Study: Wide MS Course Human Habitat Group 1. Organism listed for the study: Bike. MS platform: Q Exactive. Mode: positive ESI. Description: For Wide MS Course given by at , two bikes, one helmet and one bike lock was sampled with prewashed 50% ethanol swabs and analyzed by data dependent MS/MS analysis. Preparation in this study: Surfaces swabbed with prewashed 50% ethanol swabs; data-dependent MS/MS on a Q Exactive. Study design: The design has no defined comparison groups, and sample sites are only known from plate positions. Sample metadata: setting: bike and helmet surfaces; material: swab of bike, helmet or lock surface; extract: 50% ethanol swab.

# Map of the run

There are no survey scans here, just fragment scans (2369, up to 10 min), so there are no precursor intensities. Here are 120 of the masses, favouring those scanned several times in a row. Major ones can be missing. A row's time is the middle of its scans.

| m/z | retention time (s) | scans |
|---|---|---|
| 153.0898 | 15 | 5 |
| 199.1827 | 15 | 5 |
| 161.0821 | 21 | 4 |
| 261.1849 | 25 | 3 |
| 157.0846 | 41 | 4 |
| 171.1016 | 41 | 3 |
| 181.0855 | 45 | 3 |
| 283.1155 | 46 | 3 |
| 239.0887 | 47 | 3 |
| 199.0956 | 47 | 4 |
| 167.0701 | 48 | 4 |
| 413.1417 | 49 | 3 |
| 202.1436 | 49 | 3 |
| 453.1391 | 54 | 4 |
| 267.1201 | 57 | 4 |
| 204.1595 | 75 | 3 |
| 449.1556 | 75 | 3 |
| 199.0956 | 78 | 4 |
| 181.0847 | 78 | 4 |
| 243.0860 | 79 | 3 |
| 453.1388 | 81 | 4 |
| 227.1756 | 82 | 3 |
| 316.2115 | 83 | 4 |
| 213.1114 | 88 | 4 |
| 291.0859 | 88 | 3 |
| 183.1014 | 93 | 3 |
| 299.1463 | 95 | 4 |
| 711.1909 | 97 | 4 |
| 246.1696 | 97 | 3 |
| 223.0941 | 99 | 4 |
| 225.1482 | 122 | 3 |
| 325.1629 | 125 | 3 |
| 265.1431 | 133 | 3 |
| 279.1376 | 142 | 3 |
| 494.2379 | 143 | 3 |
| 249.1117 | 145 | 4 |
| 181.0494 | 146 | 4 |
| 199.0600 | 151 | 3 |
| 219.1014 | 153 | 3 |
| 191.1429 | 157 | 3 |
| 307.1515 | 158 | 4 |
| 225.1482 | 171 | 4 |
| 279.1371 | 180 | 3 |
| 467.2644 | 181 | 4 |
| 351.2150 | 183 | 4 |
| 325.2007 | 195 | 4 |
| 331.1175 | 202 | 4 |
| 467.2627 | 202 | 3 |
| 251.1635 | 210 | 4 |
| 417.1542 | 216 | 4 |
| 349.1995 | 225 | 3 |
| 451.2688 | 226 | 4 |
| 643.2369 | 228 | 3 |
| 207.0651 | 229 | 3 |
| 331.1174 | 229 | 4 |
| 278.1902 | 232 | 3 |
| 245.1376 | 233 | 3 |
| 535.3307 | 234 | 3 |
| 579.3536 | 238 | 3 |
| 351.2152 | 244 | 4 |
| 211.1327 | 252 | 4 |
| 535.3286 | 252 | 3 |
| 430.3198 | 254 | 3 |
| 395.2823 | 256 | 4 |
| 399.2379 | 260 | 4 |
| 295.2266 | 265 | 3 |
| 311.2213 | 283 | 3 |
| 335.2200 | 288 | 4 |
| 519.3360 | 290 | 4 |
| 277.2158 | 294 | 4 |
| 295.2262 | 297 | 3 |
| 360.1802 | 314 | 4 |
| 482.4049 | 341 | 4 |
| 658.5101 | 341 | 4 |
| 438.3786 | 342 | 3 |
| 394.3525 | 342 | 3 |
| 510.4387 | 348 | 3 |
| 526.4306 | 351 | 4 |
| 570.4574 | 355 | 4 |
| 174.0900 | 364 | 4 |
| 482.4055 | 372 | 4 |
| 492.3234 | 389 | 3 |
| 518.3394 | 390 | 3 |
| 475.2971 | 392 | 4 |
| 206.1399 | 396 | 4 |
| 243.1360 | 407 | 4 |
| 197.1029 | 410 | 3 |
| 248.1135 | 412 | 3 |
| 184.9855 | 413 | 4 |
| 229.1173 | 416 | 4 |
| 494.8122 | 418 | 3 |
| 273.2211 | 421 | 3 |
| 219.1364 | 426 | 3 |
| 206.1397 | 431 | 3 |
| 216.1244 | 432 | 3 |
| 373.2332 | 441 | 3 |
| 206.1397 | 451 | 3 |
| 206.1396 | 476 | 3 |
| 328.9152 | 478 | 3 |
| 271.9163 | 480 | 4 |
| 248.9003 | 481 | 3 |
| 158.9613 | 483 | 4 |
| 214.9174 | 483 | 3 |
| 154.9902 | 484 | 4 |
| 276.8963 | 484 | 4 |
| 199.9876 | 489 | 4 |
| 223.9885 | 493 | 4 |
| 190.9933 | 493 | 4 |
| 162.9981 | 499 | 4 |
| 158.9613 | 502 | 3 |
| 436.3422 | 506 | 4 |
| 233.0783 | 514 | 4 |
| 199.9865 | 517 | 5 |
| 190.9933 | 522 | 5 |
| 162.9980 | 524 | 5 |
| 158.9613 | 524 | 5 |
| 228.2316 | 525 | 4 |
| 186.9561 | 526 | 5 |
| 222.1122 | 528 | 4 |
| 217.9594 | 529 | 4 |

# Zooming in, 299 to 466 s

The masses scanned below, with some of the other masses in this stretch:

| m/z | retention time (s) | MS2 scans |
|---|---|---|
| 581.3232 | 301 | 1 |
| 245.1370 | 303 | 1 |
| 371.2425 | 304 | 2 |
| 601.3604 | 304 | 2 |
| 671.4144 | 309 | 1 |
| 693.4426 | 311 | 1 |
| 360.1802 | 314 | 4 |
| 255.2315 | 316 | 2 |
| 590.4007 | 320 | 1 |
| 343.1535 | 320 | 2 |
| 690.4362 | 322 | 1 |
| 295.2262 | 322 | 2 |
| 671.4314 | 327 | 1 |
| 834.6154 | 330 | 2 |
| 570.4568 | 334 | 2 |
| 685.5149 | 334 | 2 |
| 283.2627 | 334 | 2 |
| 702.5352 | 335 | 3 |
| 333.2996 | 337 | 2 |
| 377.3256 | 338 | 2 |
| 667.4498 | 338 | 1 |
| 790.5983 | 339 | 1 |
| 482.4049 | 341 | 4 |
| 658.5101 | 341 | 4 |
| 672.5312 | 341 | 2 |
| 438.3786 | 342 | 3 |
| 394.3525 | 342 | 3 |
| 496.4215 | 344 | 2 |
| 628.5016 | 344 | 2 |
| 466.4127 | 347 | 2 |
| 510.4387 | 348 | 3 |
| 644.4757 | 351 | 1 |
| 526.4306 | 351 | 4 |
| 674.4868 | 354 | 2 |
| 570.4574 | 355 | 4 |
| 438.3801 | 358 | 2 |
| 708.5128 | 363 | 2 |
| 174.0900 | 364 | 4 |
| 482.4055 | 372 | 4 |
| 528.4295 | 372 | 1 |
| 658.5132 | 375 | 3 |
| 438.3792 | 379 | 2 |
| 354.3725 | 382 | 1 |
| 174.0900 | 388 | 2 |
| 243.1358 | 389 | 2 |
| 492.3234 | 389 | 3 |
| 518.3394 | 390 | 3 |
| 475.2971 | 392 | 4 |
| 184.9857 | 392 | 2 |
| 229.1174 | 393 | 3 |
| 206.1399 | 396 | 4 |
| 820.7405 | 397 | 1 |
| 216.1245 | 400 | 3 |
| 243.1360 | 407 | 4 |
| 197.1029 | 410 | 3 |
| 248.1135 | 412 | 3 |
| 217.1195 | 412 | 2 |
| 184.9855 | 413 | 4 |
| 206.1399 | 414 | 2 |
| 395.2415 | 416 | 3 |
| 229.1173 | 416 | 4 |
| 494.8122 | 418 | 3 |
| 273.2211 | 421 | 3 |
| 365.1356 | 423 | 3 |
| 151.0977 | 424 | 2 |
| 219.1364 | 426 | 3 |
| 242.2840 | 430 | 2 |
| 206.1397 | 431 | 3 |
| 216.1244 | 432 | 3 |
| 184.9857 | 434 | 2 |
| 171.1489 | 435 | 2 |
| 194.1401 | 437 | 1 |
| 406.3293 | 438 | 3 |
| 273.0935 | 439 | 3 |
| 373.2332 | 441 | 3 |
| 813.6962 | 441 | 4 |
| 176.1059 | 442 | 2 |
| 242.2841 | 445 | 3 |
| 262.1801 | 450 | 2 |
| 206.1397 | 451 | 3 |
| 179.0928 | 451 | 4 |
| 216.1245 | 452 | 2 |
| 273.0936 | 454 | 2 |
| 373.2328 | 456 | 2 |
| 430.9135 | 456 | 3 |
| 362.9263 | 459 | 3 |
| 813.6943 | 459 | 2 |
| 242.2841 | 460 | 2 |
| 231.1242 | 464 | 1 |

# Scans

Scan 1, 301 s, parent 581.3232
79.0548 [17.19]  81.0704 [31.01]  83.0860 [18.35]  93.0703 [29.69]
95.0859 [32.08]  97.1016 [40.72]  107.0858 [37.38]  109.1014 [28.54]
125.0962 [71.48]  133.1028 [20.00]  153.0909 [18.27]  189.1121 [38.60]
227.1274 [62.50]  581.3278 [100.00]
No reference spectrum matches. No confident formula. Low-mass fragments fit 109.1014 C8H13+, 107.0858 C8H11+, 97.1016 C7H13+, 95.0859 C7H11+, 93.0703 C7H9+, 83.0860 C6H11+, 81.0704 C6H9+, 79.0548 C6H7+.

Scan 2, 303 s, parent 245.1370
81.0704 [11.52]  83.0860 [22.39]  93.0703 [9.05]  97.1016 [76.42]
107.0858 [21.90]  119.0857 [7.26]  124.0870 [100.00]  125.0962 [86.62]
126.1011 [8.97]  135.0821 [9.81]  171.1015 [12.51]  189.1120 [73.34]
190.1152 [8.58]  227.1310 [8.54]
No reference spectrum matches. No confident formula. Low-mass fragments fit 171.1015 C9H15O3+, 124.0870 C6H10N3+, 119.0857 C9H11+, 107.0858 C8H11+, 97.1016 C7H13+, 93.0703 C7H9+, 83.0860 C6H11+, 81.0704 C6H9+.

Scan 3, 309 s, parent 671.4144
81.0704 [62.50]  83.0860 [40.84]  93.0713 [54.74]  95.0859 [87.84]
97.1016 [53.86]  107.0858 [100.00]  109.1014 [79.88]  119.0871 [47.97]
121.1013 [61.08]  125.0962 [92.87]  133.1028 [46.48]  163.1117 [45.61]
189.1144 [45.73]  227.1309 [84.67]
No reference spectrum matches. No confident formula. Low-mass fragments fit 163.1117 C11H15O+, 109.1014 C8H13+, 107.0858 C8H11+, 97.1016 C7H13+, 95.0859 C7H11+, 83.0860 C6H11+, 81.0704 C6H9+.

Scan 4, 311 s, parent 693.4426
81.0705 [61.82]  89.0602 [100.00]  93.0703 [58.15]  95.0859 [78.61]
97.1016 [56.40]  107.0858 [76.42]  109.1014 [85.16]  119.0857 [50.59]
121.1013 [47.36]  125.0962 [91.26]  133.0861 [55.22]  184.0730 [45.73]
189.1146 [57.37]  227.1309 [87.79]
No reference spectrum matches. Ranked ion formulas (unconfirmed): C36H61N4O9+, score 0.08. Low-mass fragments fit 119.0857 C9H11+, 109.1014 C8H13+, 107.0858 C8H11+, 97.1016 C7H13+, 95.0859 C7H11+, 93.0703 C7H9+, 89.0602 C4H9O2+, 81.0705 C6H9+. Commonly read as 89.0602 (polyethylene glycol unit), though other structures fit.

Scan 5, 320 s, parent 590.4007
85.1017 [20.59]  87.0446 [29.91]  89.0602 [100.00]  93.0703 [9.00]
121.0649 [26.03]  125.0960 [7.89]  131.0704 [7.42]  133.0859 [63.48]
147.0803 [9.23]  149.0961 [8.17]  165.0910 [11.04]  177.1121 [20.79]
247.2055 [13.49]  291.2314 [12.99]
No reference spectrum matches. Ranked ion formulas (unconfirmed): C29H56N3O9+, score 0.34. Low-mass fragments fit 131.0704 C6H11O3+, 121.0649 C8H9O+, 93.0703 C7H9+, 89.0602 C4H9O2+, 87.0446 C4H7O2+, 85.1017 C6H13+. Commonly read as 89.0602 (polyethylene glycol unit), though other structures fit.

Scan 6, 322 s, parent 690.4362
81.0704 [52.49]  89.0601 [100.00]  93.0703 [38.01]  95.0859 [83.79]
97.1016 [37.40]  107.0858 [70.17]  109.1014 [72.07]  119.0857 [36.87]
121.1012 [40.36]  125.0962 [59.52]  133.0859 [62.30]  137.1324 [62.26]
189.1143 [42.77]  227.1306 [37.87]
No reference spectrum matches. No confident formula. Low-mass fragments fit 137.1324 C10H17+, 119.0857 C9H11+, 109.1014 C8H13+, 107.0858 C8H11+, 97.1016 C7H13+, 95.0859 C7H11+, 93.0703 C7H9+, 89.0601 C4H9O2+, 81.0704 C6H9+. Commonly read as 89.0601 (polyethylene glycol unit), though other structures fit.

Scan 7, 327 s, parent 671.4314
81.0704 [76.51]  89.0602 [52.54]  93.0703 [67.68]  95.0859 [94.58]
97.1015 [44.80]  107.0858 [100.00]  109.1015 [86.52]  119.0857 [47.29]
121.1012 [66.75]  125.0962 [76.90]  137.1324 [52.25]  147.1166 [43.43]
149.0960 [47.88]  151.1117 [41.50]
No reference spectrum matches. Ranked ion formulas (unconfirmed): C31H63N2O13+, score 0.10. Low-mass fragments fit 151.1117 C10H15O+, 147.1166 C11H15+, 137.1324 C10H17+, 119.0857 C9H11+, 109.1015 C8H13+, 107.0858 C8H11+, 97.1015 C7H13+, 95.0859 C7H11+, 93.0703 C7H9+, 89.0602 C4H9O2+, 81.0704 C6H9+. Commonly read as 89.0602 (polyethylene glycol unit), though other structures fit.

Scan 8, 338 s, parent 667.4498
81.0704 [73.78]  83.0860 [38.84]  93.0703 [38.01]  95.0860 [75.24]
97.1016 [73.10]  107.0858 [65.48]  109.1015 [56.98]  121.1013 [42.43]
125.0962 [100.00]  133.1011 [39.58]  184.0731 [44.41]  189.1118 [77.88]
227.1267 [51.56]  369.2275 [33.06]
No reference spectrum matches. No confident formula. Low-mass fragments fit 109.1015 C8H13+, 107.0858 C8H11+, 97.1016 C7H13+, 95.0860 C7H11+, 93.0703 C7H9+, 83.0860 C6H11+, 81.0704 C6H9+.

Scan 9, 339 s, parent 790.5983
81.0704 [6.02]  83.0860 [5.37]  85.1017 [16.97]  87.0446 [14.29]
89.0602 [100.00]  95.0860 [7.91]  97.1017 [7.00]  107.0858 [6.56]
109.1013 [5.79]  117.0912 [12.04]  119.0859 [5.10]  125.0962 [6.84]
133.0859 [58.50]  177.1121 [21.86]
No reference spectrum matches. No confident formula. Low-mass fragments fit 119.0859 C9H11+, 117.0912 C6H13O2+, 109.1013 C8H13+, 107.0858 C8H11+, 97.1017 C7H13+, 95.0860 C7H11+, 89.0602 C4H9O2+, 87.0446 C4H7O2+, 85.1017 C6H13+, 83.0860 C6H11+, 81.0704 C6H9+. Commonly read as 89.0602 (polyethylene glycol unit), though other structures fit.

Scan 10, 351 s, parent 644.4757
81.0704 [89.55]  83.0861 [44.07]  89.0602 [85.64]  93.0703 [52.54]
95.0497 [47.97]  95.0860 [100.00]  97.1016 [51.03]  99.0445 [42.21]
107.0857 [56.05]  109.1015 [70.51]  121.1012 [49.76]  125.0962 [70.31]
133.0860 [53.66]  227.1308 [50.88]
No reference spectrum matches. No confident formula. Low-mass fragments fit 109.1015 C8H13+, 107.0857 C8H11+, 99.0445 C5H7O2+, 97.1016 C7H13+, 95.0860 C7H11+, 95.0497 C6H7O+, 93.0703 C7H9+, 89.0602 C4H9O2+, 83.0861 C6H11+, 81.0704 C6H9+. Commonly read as 89.0602 (polyethylene glycol unit), though other structures fit.

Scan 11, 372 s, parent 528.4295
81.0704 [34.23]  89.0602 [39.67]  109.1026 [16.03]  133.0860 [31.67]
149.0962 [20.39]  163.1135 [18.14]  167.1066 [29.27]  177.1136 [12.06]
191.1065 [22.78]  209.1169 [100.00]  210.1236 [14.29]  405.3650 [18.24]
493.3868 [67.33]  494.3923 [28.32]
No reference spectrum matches. No confident formula. Low-mass fragments fit 89.0602 C4H9O2+, 81.0704 C6H9+. Commonly read as 89.0602 (polyethylene glycol unit), though other structures fit.

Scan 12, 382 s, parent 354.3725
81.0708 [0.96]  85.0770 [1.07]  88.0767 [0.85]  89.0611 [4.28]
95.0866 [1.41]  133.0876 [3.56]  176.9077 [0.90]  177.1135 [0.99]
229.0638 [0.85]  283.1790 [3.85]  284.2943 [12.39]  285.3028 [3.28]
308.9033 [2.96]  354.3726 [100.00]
Likely amylamine-C18:0, CCCCCCCCCCCCCCCCCC(=O)NCCCCC or a close isomer (C23H47NO, [M+H]+).

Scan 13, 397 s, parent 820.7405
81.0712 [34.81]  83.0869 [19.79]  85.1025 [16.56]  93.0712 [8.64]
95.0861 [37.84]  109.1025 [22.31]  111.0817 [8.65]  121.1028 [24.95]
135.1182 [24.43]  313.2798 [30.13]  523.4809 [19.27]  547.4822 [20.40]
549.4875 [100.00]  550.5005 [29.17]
The ion is C51H98NO6+.

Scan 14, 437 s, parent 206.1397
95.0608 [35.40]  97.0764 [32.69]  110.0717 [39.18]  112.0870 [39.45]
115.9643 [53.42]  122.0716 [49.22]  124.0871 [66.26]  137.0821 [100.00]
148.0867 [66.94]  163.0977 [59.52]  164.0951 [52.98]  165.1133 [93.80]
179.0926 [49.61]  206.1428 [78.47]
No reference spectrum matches. Ranked ion formulas (unconfirmed): C10H16N5+, score 0.84. If C10H16N5+: assigned product ions: 165.1133 C8H13N4+, 163.0977 C8H11N4+, 148.0867 C8H10N3+, 137.0821 C6H9N4+, 124.0871 C6H10N3+, 122.0716 C6H8N3+, 112.0870 C5H10N3+, 110.0717 C5H8N3+, 97.0764 C5H9N2+, 95.0608 C5H7N2+.

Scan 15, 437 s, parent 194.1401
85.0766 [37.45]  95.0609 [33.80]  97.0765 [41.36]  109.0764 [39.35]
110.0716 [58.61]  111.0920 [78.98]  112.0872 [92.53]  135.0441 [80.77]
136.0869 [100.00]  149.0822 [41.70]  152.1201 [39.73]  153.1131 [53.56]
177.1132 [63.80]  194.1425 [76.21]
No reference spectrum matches. No confident formula. Losses from the precursor: NH3 to 177.1132, C2H7N to 149.0822. Low-mass fragments fit 153.1131 C7H13N4+, 149.0822 C7H9N4+, 136.0869 C7H10N3+, 111.0920 C6H11N2+, 109.0764 C6H9N2+, 97.0765 C5H9N2+, 95.0609 C5H7N2+, 85.0766 C4H9N2+.

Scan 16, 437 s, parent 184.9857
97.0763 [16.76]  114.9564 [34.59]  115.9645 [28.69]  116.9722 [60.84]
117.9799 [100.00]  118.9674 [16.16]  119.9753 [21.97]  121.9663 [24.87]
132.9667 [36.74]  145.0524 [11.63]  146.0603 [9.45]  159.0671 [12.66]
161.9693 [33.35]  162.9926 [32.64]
Likely inorganic or metal-containing ion. Confidence 0.80.

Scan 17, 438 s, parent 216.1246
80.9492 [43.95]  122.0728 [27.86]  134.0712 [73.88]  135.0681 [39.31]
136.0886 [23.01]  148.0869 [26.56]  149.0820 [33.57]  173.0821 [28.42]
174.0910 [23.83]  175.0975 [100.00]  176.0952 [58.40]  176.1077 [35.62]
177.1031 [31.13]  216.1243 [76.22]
Best ion formula, uncertain: C11H14N5+. The call may need more than this one scan.

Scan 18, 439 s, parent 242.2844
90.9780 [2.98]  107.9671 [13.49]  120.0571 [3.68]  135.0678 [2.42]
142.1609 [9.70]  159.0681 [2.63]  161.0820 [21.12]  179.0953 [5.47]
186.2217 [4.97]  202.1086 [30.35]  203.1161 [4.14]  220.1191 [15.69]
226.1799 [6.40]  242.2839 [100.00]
Best ion formula, uncertain: C16H36N+.

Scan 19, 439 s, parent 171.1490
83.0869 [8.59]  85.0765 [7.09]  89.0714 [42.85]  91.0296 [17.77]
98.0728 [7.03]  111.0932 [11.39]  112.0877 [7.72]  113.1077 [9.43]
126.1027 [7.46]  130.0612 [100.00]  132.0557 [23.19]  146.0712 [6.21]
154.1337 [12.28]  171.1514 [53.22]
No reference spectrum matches. No confident formula. Low-mass fragments fit 126.1027 C6H12N3+, 113.1077 C6H13N2+, 89.0714 C3H9N2O+, 85.0765 C4H9N2+.

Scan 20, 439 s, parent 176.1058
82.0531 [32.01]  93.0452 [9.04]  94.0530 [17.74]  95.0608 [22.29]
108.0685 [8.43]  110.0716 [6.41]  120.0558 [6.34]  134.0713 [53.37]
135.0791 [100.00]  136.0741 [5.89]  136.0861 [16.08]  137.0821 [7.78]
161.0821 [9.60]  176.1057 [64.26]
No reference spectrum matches. No confident formula. Low-mass fragments fit 161.0821 C8H9N4+, 137.0821 C6H9N4+, 134.0713 C7H8N3+, 120.0558 C6H6N3+.

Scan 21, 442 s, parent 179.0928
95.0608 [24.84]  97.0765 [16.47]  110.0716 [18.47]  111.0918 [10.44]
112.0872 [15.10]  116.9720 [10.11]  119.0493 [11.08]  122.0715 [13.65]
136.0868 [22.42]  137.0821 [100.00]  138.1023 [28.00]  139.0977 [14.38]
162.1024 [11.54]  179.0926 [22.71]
Likely formula C8H10N4O ([M+H]+, ion C8H11N4O+). Confidence 0.83.
Fragment ions: 95.0608 = C5H7N2+ (loss of C3H4N2O); 97.0765 = C5H9N2+ (loss of C3H2N2O); 110.0716 = C5H8N3+ (loss of C3H3NO); 111.0918 = C6H11N2+ (loss of C2N2O); 112.0872 = C5H10N3+ (loss of C3HNO); 122.0715 = C6H8N3+ (loss of C2H3NO); 136.0868 = C7H10N3+ (loss of HNCO); 137.0821 = C6H9N4+ (loss of C2H2O); 179.0926 = precursor

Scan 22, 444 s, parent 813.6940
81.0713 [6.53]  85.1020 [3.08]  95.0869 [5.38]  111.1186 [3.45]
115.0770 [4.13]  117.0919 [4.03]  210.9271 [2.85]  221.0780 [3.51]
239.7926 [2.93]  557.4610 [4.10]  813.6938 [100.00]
Best ion formula, uncertain: C52H93O6+. A better scan would help confirm this.

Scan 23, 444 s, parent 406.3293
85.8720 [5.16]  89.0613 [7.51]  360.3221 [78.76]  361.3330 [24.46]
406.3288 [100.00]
Best ion formula, uncertain: C23H45NNaO3+. A better scan would help confirm this. Confidence 0.83.
Fragment ions: 360.3221 = C22H43NNaO+ (loss of CH2O2); 406.3288 = precursor
Chance of each structure for C23H45NO3 [M+Na]+: Serinolamide A, CCCCCCCCCCCCCC=CCCC(=O)N(C)C(CO)COC 0.13; 11-(dodecanoylamino)undecanoic acid, CCCCCCCCCCCC(=O)NCCCCCCCCCCC(=O)O 0.03; other 0.84

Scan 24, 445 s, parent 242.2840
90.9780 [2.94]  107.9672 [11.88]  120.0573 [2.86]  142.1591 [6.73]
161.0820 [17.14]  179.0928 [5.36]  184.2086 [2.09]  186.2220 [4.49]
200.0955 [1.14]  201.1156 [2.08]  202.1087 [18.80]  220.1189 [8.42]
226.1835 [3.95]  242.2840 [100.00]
Best ion formula, uncertain: C16H36N+.

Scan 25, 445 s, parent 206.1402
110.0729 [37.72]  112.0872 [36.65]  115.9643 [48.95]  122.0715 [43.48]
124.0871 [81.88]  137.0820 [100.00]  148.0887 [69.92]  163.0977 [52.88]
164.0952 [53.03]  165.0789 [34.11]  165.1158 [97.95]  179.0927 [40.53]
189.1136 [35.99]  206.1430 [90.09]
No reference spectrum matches. No confident formula. Losses from the precursor: NH3 to 189.1136. Low-mass fragments fit 163.0977 C8H11N4+, 137.0820 C6H9N4+, 124.0871 C6H10N3+, 122.0715 C6H8N3+.

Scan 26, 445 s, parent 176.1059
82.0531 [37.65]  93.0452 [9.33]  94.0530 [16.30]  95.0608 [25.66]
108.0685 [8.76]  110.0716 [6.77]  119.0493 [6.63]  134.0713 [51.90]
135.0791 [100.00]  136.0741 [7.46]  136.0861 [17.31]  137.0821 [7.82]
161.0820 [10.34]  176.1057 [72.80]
Best ion formula, uncertain: C11H14NO+. The call may need more than this one scan.

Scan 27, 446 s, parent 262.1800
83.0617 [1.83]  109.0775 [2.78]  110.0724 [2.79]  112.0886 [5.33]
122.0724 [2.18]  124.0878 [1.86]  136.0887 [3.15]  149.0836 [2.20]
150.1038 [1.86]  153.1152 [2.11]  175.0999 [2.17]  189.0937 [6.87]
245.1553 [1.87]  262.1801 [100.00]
Best ion formula, uncertain: C16H24NO2+. Confidence 0.81.
Fragment ions: 122.0724 = C8H10O+•; 136.0887 = C9H12O+•; 149.0836 = C9H11NO+•; 150.1038 = C10H14O+•; 175.0999 = C11H13NO+•; 262.1801 = precursor

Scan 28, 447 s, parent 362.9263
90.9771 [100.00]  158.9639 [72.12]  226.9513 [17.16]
Likely salt cluster ion. Confidence 0.94.

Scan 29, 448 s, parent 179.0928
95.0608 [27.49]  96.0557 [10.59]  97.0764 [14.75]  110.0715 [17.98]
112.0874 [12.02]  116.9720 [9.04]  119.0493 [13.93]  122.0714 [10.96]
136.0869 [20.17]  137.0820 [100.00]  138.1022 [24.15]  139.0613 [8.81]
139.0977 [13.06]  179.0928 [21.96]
Likely formula C8H10N4O ([M+H]+, ion C8H11N4O+). Confidence 0.83.
Fragment ions: 95.0608 = C5H7N2+ (loss of C3H4N2O); 96.0557 = C4H6N3+ (loss of C4H5NO); 97.0764 = C5H9N2+ (loss of C3H2N2O); 110.0715 = C5H8N3+ (loss of C3H3NO); 112.0874 = C5H10N3+ (loss of C3HNO); 122.0714 = C6H8N3+ (loss of C2H3NO); 136.0869 = C7H10N3+ (loss of HNCO); 137.0820 = C6H9N4+ (loss of C2H2O); 139.0613 = C5H7N4O+ (loss of C3H4); 179.0928 = precursor

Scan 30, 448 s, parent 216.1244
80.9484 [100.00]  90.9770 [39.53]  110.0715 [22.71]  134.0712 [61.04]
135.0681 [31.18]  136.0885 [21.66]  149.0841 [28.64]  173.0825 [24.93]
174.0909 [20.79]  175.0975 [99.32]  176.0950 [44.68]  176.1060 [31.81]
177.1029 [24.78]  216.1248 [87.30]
Best ion formula, uncertain: C11H14N5+. The call may need more than this one scan.

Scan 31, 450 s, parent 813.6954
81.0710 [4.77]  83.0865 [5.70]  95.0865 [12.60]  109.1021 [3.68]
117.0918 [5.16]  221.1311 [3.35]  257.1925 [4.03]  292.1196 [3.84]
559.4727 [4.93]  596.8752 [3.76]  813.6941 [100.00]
Best ion formula, uncertain: C52H93O6+.
Fragment ions: 95.0865 = C7H11+; 109.1021 = C8H13+; 117.0918 = C6H13O2+; 559.4727 = C36H63O4+; 813.6941 = precursor

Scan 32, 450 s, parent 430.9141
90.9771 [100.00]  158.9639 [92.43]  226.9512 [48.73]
Likely salt cluster ion. Confidence 0.84.

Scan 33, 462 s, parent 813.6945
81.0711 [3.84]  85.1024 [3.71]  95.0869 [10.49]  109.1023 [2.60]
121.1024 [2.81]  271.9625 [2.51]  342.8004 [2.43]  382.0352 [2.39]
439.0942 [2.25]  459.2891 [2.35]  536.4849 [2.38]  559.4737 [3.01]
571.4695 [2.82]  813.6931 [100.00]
Best ion formula, uncertain: C52H93O6+.

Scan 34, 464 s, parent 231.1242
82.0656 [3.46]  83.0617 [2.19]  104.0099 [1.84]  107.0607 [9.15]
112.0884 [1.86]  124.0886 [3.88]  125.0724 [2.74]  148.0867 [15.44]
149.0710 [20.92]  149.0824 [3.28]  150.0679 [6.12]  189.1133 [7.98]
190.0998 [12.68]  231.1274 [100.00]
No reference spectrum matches. No confident formula. Losses from the precursor: C2H2O to 189.1133. Low-mass fragments fit 149.0824 C7H9N4+, 148.0867 C8H10N3+, 107.0607 C6H7N2+, 82.0656 C5H8N+.

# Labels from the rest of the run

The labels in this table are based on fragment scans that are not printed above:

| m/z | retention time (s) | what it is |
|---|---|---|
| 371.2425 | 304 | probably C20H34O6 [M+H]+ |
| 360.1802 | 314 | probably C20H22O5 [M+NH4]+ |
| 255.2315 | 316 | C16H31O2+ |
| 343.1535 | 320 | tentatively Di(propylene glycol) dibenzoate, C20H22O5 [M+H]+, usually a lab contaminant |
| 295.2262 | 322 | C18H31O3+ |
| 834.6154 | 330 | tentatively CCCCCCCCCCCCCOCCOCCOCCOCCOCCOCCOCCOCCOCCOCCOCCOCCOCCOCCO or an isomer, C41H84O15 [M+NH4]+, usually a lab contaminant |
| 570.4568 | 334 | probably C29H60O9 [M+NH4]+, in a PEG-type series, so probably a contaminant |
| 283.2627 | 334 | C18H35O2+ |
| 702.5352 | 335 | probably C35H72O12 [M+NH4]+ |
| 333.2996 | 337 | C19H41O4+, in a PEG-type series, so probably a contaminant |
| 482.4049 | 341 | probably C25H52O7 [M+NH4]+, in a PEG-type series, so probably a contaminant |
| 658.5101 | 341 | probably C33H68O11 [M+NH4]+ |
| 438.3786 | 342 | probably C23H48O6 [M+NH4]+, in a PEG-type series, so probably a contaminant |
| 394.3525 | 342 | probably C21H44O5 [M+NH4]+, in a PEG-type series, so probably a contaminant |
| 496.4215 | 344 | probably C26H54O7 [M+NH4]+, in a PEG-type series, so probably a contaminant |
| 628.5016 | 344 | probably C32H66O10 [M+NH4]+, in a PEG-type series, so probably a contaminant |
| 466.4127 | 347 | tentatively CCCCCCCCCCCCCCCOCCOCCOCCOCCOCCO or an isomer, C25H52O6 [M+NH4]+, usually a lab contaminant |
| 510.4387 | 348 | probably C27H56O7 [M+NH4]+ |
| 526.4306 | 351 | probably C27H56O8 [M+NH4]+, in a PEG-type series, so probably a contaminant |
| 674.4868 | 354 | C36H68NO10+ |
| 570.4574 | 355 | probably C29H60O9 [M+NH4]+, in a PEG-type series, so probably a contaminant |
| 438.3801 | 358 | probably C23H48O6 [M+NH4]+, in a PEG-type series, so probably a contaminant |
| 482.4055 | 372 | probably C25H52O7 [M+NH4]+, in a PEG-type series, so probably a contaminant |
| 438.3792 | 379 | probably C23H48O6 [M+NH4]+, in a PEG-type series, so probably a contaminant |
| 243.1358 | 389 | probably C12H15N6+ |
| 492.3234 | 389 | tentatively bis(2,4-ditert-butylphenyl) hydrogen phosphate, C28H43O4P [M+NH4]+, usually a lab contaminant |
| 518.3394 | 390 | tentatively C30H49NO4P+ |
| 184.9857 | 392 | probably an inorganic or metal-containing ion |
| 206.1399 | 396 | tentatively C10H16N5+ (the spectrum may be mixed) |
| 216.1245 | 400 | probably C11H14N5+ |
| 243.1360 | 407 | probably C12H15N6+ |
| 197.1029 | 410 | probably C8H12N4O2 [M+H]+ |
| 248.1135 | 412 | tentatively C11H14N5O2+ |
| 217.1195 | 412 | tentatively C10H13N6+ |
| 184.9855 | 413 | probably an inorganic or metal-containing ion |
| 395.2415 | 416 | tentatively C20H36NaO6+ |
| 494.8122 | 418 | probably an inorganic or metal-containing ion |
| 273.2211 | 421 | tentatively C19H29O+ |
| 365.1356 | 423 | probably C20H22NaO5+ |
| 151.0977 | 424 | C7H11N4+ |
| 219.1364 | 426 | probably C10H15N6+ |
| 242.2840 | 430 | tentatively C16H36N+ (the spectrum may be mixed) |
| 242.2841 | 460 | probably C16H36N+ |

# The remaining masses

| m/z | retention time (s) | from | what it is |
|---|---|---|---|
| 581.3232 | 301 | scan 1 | no label |
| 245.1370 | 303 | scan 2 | no label |
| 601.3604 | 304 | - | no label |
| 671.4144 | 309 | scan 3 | no label |
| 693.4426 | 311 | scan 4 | no label |
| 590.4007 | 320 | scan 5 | no label |
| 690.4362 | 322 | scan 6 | no label |
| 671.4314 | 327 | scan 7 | no label |
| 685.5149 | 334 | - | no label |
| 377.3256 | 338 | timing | probably [M+H]+ of the molecule that gives 394.3525 (C21H44O5), in a PEG-type series, so probably a contaminant |
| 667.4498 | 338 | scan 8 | no label |
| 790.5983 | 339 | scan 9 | no label |
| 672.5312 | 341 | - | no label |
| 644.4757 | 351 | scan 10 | no label |
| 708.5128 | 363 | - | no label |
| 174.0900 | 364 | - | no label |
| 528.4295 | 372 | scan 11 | no label |
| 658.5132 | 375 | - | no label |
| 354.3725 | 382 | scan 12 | likely amylamine-C18:0 or an isomer, C23H47NO [M+H]+ |
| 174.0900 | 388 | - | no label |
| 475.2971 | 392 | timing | probably [M+H]+ of the molecule that gives 492.3234 (C28H43O4P), usually a lab contaminant |
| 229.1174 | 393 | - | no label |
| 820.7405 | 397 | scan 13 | probably C51H98NO6+ |
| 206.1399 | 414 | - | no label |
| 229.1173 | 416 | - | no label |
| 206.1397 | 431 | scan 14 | no label |
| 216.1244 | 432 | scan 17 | tentatively C11H14N5+ |
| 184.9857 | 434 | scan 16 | probably an inorganic or metal-containing ion |
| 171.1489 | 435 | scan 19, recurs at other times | no label (perhaps background, or a peak's tail) |
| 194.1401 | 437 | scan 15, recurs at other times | no label (perhaps background, or a peak's tail) |
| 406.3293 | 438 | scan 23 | tentatively C23H45NNaO3+ |
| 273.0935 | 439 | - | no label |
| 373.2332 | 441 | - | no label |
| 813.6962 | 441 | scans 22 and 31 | tentatively C52H93O6+ |
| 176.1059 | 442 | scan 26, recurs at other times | tentatively C11H14NO+ (perhaps background, or a peak's tail) |
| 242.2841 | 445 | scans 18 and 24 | tentatively C16H36N+ |
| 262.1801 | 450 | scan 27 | tentatively C16H24NO2+ |
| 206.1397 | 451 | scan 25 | no label |
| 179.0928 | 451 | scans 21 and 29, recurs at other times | probably C8H10N4O [M+H]+ (perhaps background, or a peak's tail) |
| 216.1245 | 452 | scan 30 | tentatively C11H14N5+ |
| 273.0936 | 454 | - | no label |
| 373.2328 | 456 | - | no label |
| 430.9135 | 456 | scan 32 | probably a salt cluster ion |
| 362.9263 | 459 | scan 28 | probably a salt cluster ion |
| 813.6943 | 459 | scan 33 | tentatively C52H93O6+ |
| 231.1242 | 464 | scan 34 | no label |

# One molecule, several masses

- At 342 s, 2 masses probably come from one molecule, C21H44O5, in a PEG-type series, so probably a contaminant: 394.3525 [M+NH4]+ and 377.3256 [M+H]+.
- At 389 s, 2 masses probably come from one molecule, tentatively bis(2,4-ditert-butylphenyl) hydrogen phosphate (C28H43O4P), usually a lab contaminant: 492.3234 [M+NH4]+ and 475.2971 [M+H]+.